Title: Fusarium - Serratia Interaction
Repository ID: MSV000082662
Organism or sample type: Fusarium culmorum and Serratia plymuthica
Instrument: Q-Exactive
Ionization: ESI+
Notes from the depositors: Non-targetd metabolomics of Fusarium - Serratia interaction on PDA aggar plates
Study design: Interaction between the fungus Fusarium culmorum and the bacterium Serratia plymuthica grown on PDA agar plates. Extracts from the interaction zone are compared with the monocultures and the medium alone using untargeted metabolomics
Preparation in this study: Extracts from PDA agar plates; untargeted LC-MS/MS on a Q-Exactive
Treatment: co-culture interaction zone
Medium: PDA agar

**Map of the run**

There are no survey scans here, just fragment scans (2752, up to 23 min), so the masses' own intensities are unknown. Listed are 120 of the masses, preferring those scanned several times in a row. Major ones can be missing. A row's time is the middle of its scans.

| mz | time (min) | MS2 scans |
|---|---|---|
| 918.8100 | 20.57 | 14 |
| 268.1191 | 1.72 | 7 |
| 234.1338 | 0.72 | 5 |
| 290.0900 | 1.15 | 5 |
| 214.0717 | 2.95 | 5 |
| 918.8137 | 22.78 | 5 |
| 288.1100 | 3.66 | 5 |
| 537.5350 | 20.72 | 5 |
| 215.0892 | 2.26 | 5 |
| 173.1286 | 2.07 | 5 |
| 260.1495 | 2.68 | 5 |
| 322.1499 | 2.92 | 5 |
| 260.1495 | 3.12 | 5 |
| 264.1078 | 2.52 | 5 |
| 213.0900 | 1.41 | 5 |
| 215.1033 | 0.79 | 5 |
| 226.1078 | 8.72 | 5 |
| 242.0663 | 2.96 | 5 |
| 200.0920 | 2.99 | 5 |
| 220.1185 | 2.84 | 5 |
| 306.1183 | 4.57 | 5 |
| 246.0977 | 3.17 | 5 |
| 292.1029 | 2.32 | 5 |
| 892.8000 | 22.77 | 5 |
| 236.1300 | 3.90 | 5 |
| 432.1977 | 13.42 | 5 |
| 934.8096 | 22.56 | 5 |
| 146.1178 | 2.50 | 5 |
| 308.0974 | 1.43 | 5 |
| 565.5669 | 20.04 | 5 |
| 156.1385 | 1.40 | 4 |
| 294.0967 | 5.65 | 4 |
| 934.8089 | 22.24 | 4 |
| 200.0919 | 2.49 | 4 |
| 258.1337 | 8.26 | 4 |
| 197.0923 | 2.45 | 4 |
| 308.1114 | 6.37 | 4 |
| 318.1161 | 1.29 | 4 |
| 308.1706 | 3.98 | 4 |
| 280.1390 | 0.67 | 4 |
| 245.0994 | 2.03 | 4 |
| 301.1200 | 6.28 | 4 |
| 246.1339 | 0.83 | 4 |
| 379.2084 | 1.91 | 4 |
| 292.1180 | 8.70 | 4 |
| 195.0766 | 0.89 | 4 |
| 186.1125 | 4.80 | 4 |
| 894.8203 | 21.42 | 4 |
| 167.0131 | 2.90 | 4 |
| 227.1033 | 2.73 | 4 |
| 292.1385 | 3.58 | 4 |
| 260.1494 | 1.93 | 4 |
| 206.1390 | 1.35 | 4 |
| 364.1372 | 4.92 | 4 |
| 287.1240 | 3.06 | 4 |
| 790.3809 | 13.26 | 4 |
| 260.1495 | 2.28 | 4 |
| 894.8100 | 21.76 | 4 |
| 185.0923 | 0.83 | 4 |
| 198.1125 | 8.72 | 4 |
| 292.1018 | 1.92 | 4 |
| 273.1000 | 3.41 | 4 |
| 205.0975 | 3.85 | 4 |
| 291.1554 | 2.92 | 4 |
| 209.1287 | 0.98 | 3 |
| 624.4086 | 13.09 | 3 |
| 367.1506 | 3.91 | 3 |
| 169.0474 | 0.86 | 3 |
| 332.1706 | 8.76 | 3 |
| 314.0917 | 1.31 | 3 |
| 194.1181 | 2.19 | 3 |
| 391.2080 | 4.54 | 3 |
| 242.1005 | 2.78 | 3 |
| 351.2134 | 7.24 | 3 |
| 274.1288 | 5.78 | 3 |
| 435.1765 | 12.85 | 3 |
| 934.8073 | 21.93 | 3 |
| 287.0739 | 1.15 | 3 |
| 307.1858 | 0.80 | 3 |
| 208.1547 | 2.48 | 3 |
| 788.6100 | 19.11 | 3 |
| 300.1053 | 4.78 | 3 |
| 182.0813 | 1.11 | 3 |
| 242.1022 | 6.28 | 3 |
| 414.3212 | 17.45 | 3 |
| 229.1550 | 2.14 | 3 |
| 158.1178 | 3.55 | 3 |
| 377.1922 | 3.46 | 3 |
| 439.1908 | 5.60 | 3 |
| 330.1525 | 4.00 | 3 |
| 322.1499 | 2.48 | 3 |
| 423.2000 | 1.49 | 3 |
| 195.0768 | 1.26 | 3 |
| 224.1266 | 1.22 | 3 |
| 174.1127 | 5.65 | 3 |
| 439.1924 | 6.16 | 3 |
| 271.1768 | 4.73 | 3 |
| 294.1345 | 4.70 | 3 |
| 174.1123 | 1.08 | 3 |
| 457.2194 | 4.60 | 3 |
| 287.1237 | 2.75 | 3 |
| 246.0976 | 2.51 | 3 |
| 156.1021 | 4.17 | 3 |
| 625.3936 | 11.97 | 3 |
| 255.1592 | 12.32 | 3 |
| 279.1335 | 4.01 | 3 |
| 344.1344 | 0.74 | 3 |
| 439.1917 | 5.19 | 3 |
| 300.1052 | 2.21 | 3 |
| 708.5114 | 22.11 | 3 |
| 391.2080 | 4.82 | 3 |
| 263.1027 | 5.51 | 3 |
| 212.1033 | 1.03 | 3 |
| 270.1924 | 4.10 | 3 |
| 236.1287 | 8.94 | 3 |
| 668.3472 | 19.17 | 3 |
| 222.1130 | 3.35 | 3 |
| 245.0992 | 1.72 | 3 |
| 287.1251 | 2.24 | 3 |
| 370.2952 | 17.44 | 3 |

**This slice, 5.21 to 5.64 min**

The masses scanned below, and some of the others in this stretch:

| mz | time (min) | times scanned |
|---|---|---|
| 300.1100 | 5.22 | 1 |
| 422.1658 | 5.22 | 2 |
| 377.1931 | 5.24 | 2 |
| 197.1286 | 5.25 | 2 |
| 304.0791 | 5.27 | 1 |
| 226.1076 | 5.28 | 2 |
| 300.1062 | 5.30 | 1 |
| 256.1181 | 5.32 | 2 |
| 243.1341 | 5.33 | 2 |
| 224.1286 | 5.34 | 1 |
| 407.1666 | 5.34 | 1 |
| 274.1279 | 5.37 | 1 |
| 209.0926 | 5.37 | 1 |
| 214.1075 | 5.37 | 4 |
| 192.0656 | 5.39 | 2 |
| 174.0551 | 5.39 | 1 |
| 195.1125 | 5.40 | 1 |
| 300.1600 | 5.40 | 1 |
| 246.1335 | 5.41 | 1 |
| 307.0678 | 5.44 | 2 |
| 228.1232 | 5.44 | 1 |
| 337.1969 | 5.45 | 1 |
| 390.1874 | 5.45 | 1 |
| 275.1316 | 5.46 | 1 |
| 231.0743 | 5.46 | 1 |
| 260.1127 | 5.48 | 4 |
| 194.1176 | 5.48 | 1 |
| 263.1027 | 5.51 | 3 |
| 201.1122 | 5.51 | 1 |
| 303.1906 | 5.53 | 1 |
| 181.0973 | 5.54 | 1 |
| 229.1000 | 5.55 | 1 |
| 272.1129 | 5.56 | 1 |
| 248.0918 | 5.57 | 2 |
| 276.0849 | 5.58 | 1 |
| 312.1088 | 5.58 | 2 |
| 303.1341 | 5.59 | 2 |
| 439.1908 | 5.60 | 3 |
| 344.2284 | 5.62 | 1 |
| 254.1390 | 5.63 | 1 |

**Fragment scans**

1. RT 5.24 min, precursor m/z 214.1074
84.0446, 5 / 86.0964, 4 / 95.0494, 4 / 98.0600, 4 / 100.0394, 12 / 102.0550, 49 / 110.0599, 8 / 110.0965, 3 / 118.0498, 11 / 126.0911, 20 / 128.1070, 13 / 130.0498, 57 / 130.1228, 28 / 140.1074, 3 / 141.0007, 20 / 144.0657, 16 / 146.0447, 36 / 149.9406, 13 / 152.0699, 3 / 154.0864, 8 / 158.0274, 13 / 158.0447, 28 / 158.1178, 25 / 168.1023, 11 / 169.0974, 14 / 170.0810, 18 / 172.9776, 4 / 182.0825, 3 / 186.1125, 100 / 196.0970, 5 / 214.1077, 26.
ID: The ion is C10H16NO4+.
Peak assignments: m/z 84.0446 C4H6NO+; m/z 98.0600 C5H8NO+; m/z 100.0394 C4H6NO2+; m/z 102.0550 C4H8NO2+; m/z 110.0599 C6H8NO+; m/z 118.0498 C4H8NO3+ loss of C6H8O; m/z 126.0911 C7H12NO+ loss of C3H4O3; m/z 128.1070 C7H14NO+ loss of C3H2O3; m/z 130.0498 C5H8NO3+ loss of C5H8O; m/z 130.1228 C7H16NO+ loss of C3O3; m/z 144.0657 C6H10NO3+ loss of C4H6O; m/z 146.0447 C5H8NO4+ loss of C5H8; m/z 154.0864 C8H12NO2+ loss of C2H4O2; m/z 158.0447 C6H8NO4+ loss of C4H8; m/z 158.1178 C8H16NO2+ loss of C2O2; m/z 168.1023 C9H14NO2+ loss of CH2O2; m/z 170.0810 C8H12NO3+ loss of C2H4O; m/z 186.1125 C9H16NO3+ loss of CO; m/z 196.0970 C10H14NO3+ loss of H2O; m/z 214.1077 C10H16NO4+ precursor

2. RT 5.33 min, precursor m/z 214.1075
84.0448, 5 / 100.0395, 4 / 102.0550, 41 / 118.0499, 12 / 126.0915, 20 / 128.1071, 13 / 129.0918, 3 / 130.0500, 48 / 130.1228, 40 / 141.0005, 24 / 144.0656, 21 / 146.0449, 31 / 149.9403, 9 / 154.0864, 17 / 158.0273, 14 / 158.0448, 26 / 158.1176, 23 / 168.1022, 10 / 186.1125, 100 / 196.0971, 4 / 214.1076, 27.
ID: The ion is C10H16NO4+.
Peak assignments: m/z 84.0448 C4H6NO+; m/z 100.0395 C4H6NO2+; m/z 102.0550 C4H8NO2+; m/z 118.0499 C4H8NO3+ loss of C6H8O; m/z 126.0915 C7H12NO+ loss of C3H4O3; m/z 128.1071 C7H14NO+ loss of C3H2O3; m/z 130.0500 C5H8NO3+ loss of C5H8O; m/z 130.1228 C7H16NO+ loss of C3O3; m/z 144.0656 C6H10NO3+ loss of C4H6O; m/z 146.0449 C5H8NO4+ loss of C5H8; m/z 154.0864 C8H12NO2+ loss of C2H4O2; m/z 158.0448 C6H8NO4+ loss of C4H8; m/z 158.1176 C8H16NO2+ loss of C2O2; m/z 168.1022 C9H14NO2+ loss of CH2O2; m/z 186.1125 C9H16NO3+ loss of CO; m/z 214.1076 C10H16NO4+ precursor

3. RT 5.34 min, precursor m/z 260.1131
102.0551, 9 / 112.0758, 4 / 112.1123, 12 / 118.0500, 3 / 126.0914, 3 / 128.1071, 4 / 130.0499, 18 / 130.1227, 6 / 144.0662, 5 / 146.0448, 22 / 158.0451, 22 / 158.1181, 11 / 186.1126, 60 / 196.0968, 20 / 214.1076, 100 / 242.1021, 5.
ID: The ion is C11H18NO6+. Class: Carboxylic acids and derivatives.
Peak assignments: m/z 102.0551 C4H8NO2+; m/z 112.0758 C6H10NO+; m/z 112.1123 C7H14N+; m/z 128.1071 C7H14NO+; m/z 130.0499 C5H8NO3+; m/z 130.1227 C7H16NO+; m/z 144.0662 C6H10NO3+; m/z 146.0448 C5H8NO4+; m/z 158.0451 C6H8NO4+; m/z 158.1181 C8H16NO2+; m/z 186.1126 C9H16NO3+ loss of C2H2O3; m/z 196.0968 C10H14NO3+ loss of CH2O2 + H2O; m/z 214.1076 C10H16NO4+ loss of CH2O2; m/z 242.1021 C11H16NO5+ loss of H2O

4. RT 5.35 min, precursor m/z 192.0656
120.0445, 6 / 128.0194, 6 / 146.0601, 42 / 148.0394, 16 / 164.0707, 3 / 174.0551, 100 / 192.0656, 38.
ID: The ion is C10H10NO3+.
Peak assignments: m/z 120.0445 C7H6NO+ loss of C3H4O2; m/z 146.0601 C9H8NO+ loss of CH2O2; m/z 148.0394 C8H6NO2+ loss of C2H4O; m/z 174.0551 C10H8NO2+ loss of H2O; m/z 192.0656 C10H10NO3+ precursor

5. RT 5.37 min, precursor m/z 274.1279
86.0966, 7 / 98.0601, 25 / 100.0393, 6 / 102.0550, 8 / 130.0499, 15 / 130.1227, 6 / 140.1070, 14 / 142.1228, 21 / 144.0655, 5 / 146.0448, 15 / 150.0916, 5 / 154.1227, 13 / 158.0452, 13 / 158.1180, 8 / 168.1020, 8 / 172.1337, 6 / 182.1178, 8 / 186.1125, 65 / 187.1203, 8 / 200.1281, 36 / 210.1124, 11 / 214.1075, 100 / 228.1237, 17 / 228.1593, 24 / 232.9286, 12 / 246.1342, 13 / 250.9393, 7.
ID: C12H20NO6+; most likely C12H19NO6 as [M+H]+. No structure assigned. Class: Carboxylic acids and derivatives.
Peak assignments: m/z 86.0966 C5H12N+; m/z 98.0601 C5H8NO+; m/z 100.0393 C4H6NO2+; m/z 102.0550 C4H8NO2+; m/z 130.0499 C5H8NO3+; m/z 130.1227 C7H16NO+; m/z 140.1070 C8H14NO+; m/z 142.1228 C8H16NO+; m/z 144.0655 C6H10NO3+; m/z 146.0448 C5H8NO4+; m/z 150.0916 C9H12NO+; m/z 154.1227 C9H16NO+; m/z 158.0452 C6H8NO4+; m/z 158.1180 C8H16NO2+; m/z 168.1020 C9H14NO2+; m/z 172.1337 C9H18NO2+; m/z 182.1178 C10H16NO2+ loss of C2H4O4; m/z 186.1125 C9H16NO3+ loss of C3H4O3; m/z 200.1281 C10H18NO3+ loss of C2H2O3; m/z 210.1124 C11H16NO3+ loss of CH2O2 + H2O; m/z 214.1075 C10H16NO4+ loss of C2H4O2; m/z 228.1237 C11H18NO4+ loss of CH2O2; m/z 246.1342 C11H20NO5+ loss of CO

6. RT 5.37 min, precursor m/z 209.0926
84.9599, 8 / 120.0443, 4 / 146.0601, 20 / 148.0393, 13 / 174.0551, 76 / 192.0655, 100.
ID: The ion is C10H13N2O3+.
Peak assignments: m/z 120.0443 C7H6NO+ loss of C3H7NO2; m/z 146.0601 C9H8NO+ loss of CH5NO2; m/z 148.0393 C8H6NO2+ loss of C2H7NO; m/z 174.0551 C10H8NO2+ loss of H2O + NH3; m/z 192.0655 C10H10NO3+ loss of NH3

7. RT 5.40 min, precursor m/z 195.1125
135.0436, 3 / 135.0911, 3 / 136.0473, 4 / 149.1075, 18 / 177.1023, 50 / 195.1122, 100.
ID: C10H15N2O2+; most likely C10H14N2O2 as [M+H]+. No structure assigned.
Structure candidates for C10H14N2O2 [M+H]+, most likely first: Cc1nc(C)c(CCC(=O)O)nc1C (in silico) (0.14); other (0.86)
Peak assignments: m/z 135.0436 C8H7O2+ loss of C2H8N2; m/z 135.0911 C8H11N2+ loss of C2H4O2; m/z 149.1075 C9H13N2+ loss of CH2O2; m/z 177.1023 C10H13N2O+ loss of H2O; m/z 195.1122 C10H15N2O2+ precursor

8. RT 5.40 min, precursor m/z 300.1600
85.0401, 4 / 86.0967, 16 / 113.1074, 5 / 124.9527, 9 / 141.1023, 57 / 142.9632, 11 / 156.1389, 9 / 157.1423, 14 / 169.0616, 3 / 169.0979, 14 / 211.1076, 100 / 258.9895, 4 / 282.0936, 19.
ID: Fragments with one fitting formula: 141.1023 C7H13N2O+, 113.1074 C6H13N2+, 86.0967 C5H12N+. Commonly read as 86.0967 (leucine or isoleucine immonium), though other structures fit. No confident formula. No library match.

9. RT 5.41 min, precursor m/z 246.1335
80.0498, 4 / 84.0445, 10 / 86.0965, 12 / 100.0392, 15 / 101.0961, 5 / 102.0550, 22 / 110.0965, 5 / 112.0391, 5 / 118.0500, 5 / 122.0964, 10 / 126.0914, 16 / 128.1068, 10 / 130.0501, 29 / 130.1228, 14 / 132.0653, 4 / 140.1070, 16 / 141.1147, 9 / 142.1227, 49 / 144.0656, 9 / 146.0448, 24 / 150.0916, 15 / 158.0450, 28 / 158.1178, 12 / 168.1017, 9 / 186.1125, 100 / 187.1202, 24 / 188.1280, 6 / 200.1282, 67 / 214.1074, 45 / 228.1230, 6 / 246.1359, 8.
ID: The ion is C11H20NO5+.
Peak assignments: m/z 80.0498 C5H6N+; m/z 84.0445 C4H6NO+; m/z 86.0965 C5H12N+; m/z 100.0392 C4H6NO2+; m/z 101.0961 C6H13O+; m/z 102.0550 C4H8NO2+; m/z 110.0965 C7H12N+; m/z 112.0391 C5H6NO2+; m/z 118.0500 C4H8NO3+; m/z 122.0964 C8H12N+; m/z 126.0914 C7H12NO+; m/z 128.1068 C7H14NO+; m/z 130.0501 C5H8NO3+; m/z 130.1228 C7H16NO+; m/z 132.0653 C5H10NO3+; m/z 140.1070 C8H14NO+; m/z 142.1227 C8H16NO+; m/z 144.0656 C6H10NO3+; m/z 146.0448 C5H8NO4+; m/z 150.0916 C9H12NO+; m/z 158.0450 C6H8NO4+ loss of C5H12O; m/z 158.1178 C8H16NO2+ loss of C3H4O3; m/z 168.1017 C9H14NO2+ loss of C2H6O3; m/z 186.1125 C9H16NO3+ loss of C2H4O2; m/z 188.1280 C9H18NO3+ loss of C2H2O2; m/z 200.1282 C10H18NO3+ loss of CH2O2; m/z 214.1074 C10H16NO4+ loss of CH4O; m/z 228.1230 C11H18NO4+ loss of H2O; m/z 246.1359 C11H20NO5+ precursor

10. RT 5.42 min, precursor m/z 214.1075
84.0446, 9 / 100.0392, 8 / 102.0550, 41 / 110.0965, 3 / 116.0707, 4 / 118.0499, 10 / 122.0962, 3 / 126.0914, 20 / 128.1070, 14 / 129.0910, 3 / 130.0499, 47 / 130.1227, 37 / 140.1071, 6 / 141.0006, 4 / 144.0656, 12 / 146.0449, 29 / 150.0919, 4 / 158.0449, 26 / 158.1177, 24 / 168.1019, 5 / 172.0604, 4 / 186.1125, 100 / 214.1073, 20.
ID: The ion is C10H16NO4+.
Peak assignments: m/z 84.0446 C4H6NO+; m/z 100.0392 C4H6NO2+; m/z 102.0550 C4H8NO2+; m/z 118.0499 C4H8NO3+ loss of C6H8O; m/z 126.0914 C7H12NO+ loss of C3H4O3; m/z 128.1070 C7H14NO+ loss of C3H2O3; m/z 130.0499 C5H8NO3+ loss of C5H8O; m/z 130.1227 C7H16NO+ loss of C3O3; m/z 140.1071 C8H14NO+ loss of C2H2O3; m/z 144.0656 C6H10NO3+ loss of C4H6O; m/z 146.0449 C5H8NO4+ loss of C5H8; m/z 158.0449 C6H8NO4+ loss of C4H8; m/z 158.1177 C8H16NO2+ loss of C2O2; m/z 168.1019 C9H14NO2+ loss of CH2O2; m/z 186.1125 C9H16NO3+ loss of CO; m/z 214.1073 C10H16NO4+ precursor

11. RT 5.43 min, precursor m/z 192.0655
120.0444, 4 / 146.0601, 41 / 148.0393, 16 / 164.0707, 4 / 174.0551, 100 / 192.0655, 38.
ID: The ion is C10H10NO3+.
Peak assignments: m/z 120.0444 C7H6NO+ loss of C3H4O2; m/z 146.0601 C9H8NO+ loss of CH2O2; m/z 148.0393 C8H6NO2+ loss of C2H4O; m/z 174.0551 C10H8NO2+ loss of H2O; m/z 192.0655 C10H10NO3+ precursor

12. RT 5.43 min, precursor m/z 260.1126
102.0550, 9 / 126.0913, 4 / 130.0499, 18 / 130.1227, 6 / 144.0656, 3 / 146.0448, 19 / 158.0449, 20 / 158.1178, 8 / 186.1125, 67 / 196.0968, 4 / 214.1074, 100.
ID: The ion is C11H18NO6+. Class: Carboxylic acids and derivatives.
Peak assignments: m/z 102.0550 C4H8NO2+; m/z 130.0499 C5H8NO3+; m/z 130.1227 C7H16NO+; m/z 146.0448 C5H8NO4+; m/z 158.0449 C6H8NO4+; m/z 158.1178 C8H16NO2+; m/z 186.1125 C9H16NO3+ loss of C2H2O3; m/z 214.1074 C10H16NO4+ loss of CH2O2

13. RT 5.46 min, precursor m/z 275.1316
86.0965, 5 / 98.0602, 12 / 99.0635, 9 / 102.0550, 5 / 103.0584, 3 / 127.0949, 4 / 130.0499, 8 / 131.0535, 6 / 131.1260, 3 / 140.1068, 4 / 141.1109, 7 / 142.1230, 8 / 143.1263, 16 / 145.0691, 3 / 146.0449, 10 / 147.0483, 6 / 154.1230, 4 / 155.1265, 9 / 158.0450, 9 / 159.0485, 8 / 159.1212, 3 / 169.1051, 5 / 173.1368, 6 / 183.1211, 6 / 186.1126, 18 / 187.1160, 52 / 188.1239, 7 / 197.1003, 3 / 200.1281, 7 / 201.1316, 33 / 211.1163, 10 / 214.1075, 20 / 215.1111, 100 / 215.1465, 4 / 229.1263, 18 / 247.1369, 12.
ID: Best ion formula, uncertain: C12H20NO6+. The selected precursor is its M+1 isotope peak.

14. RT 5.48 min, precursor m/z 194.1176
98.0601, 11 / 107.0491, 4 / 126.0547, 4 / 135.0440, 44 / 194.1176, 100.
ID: The ion is C11H16NO2+.
Peak assignments: m/z 98.0601 C5H8NO+ loss of C6H8O; m/z 107.0491 C7H7O+ loss of C4H9NO; m/z 126.0547 C6H8NO2+ loss of C5H8; m/z 135.0440 C8H7O2+ loss of C3H9N; m/z 194.1176 C11H16NO2+ precursor

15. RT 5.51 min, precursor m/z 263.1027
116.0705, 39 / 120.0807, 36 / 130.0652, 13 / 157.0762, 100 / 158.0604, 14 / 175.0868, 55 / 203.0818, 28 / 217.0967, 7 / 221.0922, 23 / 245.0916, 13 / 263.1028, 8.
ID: C13H15N2O4+; most likely C13H14N2O4 as [M+H]+. No structure assigned. Class: Indoles and derivatives.
Structure candidates for C13H14N2O4 [M+H]+, most likely first: CC(=O)N1C(C(=O)O)CC2(O)c3ccccc3NC12 (0.40); 2-acetamido-3-(2-oxo-1,3-dihydroindol-3-yl)propanoic acid, CC(=O)NC(CC1C(=O)Nc2ccccc21)C(=O)O (0.16); other (0.44)
Peak assignments: m/z 116.0705 C5H10NO2+; m/z 120.0807 C8H10N+; m/z 130.0652 C9H8N+; m/z 157.0762 C10H9N2+; m/z 158.0604 C10H8NO+; m/z 175.0868 C10H11N2O+ loss of C3H4O3; m/z 203.0818 C11H11N2O2+ loss of C2H4O2; m/z 217.0967 C12H13N2O2+ loss of CH2O2; m/z 221.0922 C11H13N2O3+ loss of C2H2O; m/z 245.0916 C13H13N2O3+ loss of H2O; m/z 263.1028 C13H15N2O4+ precursor

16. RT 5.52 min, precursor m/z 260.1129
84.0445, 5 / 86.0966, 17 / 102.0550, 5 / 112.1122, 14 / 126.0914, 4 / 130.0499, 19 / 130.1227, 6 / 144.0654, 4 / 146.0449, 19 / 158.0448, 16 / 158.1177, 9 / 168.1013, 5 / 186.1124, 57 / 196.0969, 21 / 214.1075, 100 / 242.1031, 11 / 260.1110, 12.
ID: The ion is C11H18NO6+. Class: Carboxylic acids and derivatives.
Peak assignments: m/z 84.0445 C4H6NO+; m/z 86.0966 C5H12N+; m/z 102.0550 C4H8NO2+; m/z 112.1122 C7H14N+; m/z 130.0499 C5H8NO3+; m/z 130.1227 C7H16NO+; m/z 144.0654 C6H10NO3+; m/z 146.0449 C5H8NO4+; m/z 158.0448 C6H8NO4+; m/z 158.1177 C8H16NO2+; m/z 168.1013 C9H14NO2+ loss of C2H4O4; m/z 186.1124 C9H16NO3+ loss of C2H2O3; m/z 196.0969 C10H14NO3+ loss of CH2O2 + H2O; m/z 214.1075 C10H16NO4+ loss of CH2O2; m/z 242.1031 C11H16NO5+ loss of H2O; m/z 260.1110 C11H18NO6+ precursor

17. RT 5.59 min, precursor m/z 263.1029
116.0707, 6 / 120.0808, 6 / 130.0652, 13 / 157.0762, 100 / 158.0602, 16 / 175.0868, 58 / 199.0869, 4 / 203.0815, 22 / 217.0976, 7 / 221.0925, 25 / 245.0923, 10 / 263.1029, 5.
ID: C13H15N2O4+; most likely C13H14N2O4 as [M+H]+. No structure assigned. Class: Indoles and derivatives.
Structure candidates for C13H14N2O4 [M+H]+, most likely first: CC(=O)N1C(C(=O)O)CC2(O)c3ccccc3NC12 (0.40); 2-acetamido-3-(2-oxo-1,3-dihydroindol-3-yl)propanoic acid, CC(=O)NC(CC1C(=O)Nc2ccccc21)C(=O)O (0.16); other (0.44)
Peak assignments: m/z 116.0707 C5H10NO2+; m/z 120.0808 C8H10N+; m/z 130.0652 C9H8N+; m/z 157.0762 C10H9N2+; m/z 158.0602 C10H8NO+; m/z 175.0868 C10H11N2O+ loss of C3H4O3; m/z 203.0815 C11H11N2O2+ loss of C2H4O2; m/z 217.0976 C12H13N2O2+ loss of CH2O2; m/z 221.0925 C11H13N2O3+ loss of C2H2O; m/z 245.0923 C13H13N2O3+ loss of H2O; m/z 263.1029 C13H15N2O4+ precursor

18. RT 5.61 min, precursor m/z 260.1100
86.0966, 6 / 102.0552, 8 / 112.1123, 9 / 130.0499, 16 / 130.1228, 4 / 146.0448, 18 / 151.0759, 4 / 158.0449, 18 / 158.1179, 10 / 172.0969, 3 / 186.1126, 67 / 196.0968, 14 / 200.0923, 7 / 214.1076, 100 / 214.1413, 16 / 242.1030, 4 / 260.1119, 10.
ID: Best ion formula, uncertain: C11H18NO6+.
Peak assignments: m/z 86.0966 C5H12N+; m/z 102.0552 C4H8NO2+; m/z 112.1123 C7H14N+; m/z 130.0499 C5H8NO3+; m/z 146.0448 C5H8NO4+; m/z 151.0759 C9H11O2+; m/z 158.0449 C6H8NO4+; m/z 158.1179 C8H16NO2+; m/z 186.1126 C9H16NO3+ loss of C2H2O3; m/z 196.0968 C10H14NO3+ loss of CH2O2 + H2O; m/z 200.0923 C9H14NO4+ loss of C2H4O2; m/z 214.1076 C10H16NO4+ loss of CH2O2; m/z 260.1119 C11H18NO6+ precursor

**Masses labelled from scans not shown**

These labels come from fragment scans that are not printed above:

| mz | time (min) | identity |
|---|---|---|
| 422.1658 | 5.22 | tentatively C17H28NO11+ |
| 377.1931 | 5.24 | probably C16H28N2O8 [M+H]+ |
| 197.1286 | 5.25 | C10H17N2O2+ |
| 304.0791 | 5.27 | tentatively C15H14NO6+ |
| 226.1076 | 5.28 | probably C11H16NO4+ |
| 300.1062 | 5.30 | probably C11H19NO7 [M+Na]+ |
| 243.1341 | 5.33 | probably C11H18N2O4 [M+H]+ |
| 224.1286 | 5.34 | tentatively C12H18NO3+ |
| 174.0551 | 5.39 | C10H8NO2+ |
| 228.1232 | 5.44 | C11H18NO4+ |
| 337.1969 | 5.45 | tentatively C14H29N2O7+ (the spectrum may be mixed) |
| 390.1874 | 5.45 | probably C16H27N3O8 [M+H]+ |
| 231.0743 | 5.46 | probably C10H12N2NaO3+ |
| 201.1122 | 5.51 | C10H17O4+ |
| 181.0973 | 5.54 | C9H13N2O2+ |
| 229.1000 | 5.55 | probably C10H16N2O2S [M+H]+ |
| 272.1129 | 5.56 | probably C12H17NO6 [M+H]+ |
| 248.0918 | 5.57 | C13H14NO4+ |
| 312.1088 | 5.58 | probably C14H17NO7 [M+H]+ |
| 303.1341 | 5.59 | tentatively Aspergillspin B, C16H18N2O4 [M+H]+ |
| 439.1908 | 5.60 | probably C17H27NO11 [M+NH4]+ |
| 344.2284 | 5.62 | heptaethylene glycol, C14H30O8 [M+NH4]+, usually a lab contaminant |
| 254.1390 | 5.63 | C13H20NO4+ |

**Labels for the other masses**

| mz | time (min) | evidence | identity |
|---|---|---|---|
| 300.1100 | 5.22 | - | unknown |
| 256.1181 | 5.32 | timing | probably [M+H-H2O]+ of the molecule that gives 274.1279 (C12H19NO6) |
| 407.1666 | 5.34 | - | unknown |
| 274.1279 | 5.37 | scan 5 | probably C12H19NO6 [M+H]+ |
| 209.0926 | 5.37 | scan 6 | C10H13N2O3+ |
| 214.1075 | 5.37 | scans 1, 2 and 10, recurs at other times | C10H16NO4+ (perhaps background, or a peak's tail) |
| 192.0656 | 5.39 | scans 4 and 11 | C10H10NO3+ |
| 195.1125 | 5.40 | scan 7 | probably C10H14N2O2 [M+H]+ |
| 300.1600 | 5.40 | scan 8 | unknown |
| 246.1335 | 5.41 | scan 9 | C11H20NO5+ |
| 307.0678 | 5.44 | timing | probably [M+2Na-H]+ of the molecule that gives 263.1027 (C13H14N2O4) |
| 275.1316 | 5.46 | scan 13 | perhaps an isotope peak of C12H20NO6+ |
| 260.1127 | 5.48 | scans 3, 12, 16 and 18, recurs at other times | C11H18NO6+ (perhaps background, or a peak's tail) |
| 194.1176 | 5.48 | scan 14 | C11H16NO2+ |
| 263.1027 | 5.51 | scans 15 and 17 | probably C13H14N2O4 [M+H]+ |
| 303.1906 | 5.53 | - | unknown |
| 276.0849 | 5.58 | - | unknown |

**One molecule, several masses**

- At 5.37 min, 2 masses probably come from one molecule, C12H19NO6: 274.1279 [M+H]+ and 256.1181 [M+H-H2O]+.
- At 5.51 min, 2 masses probably come from one molecule, C13H14N2O4: 263.1027 [M+H]+ and 307.0678 [M+2Na-H]+.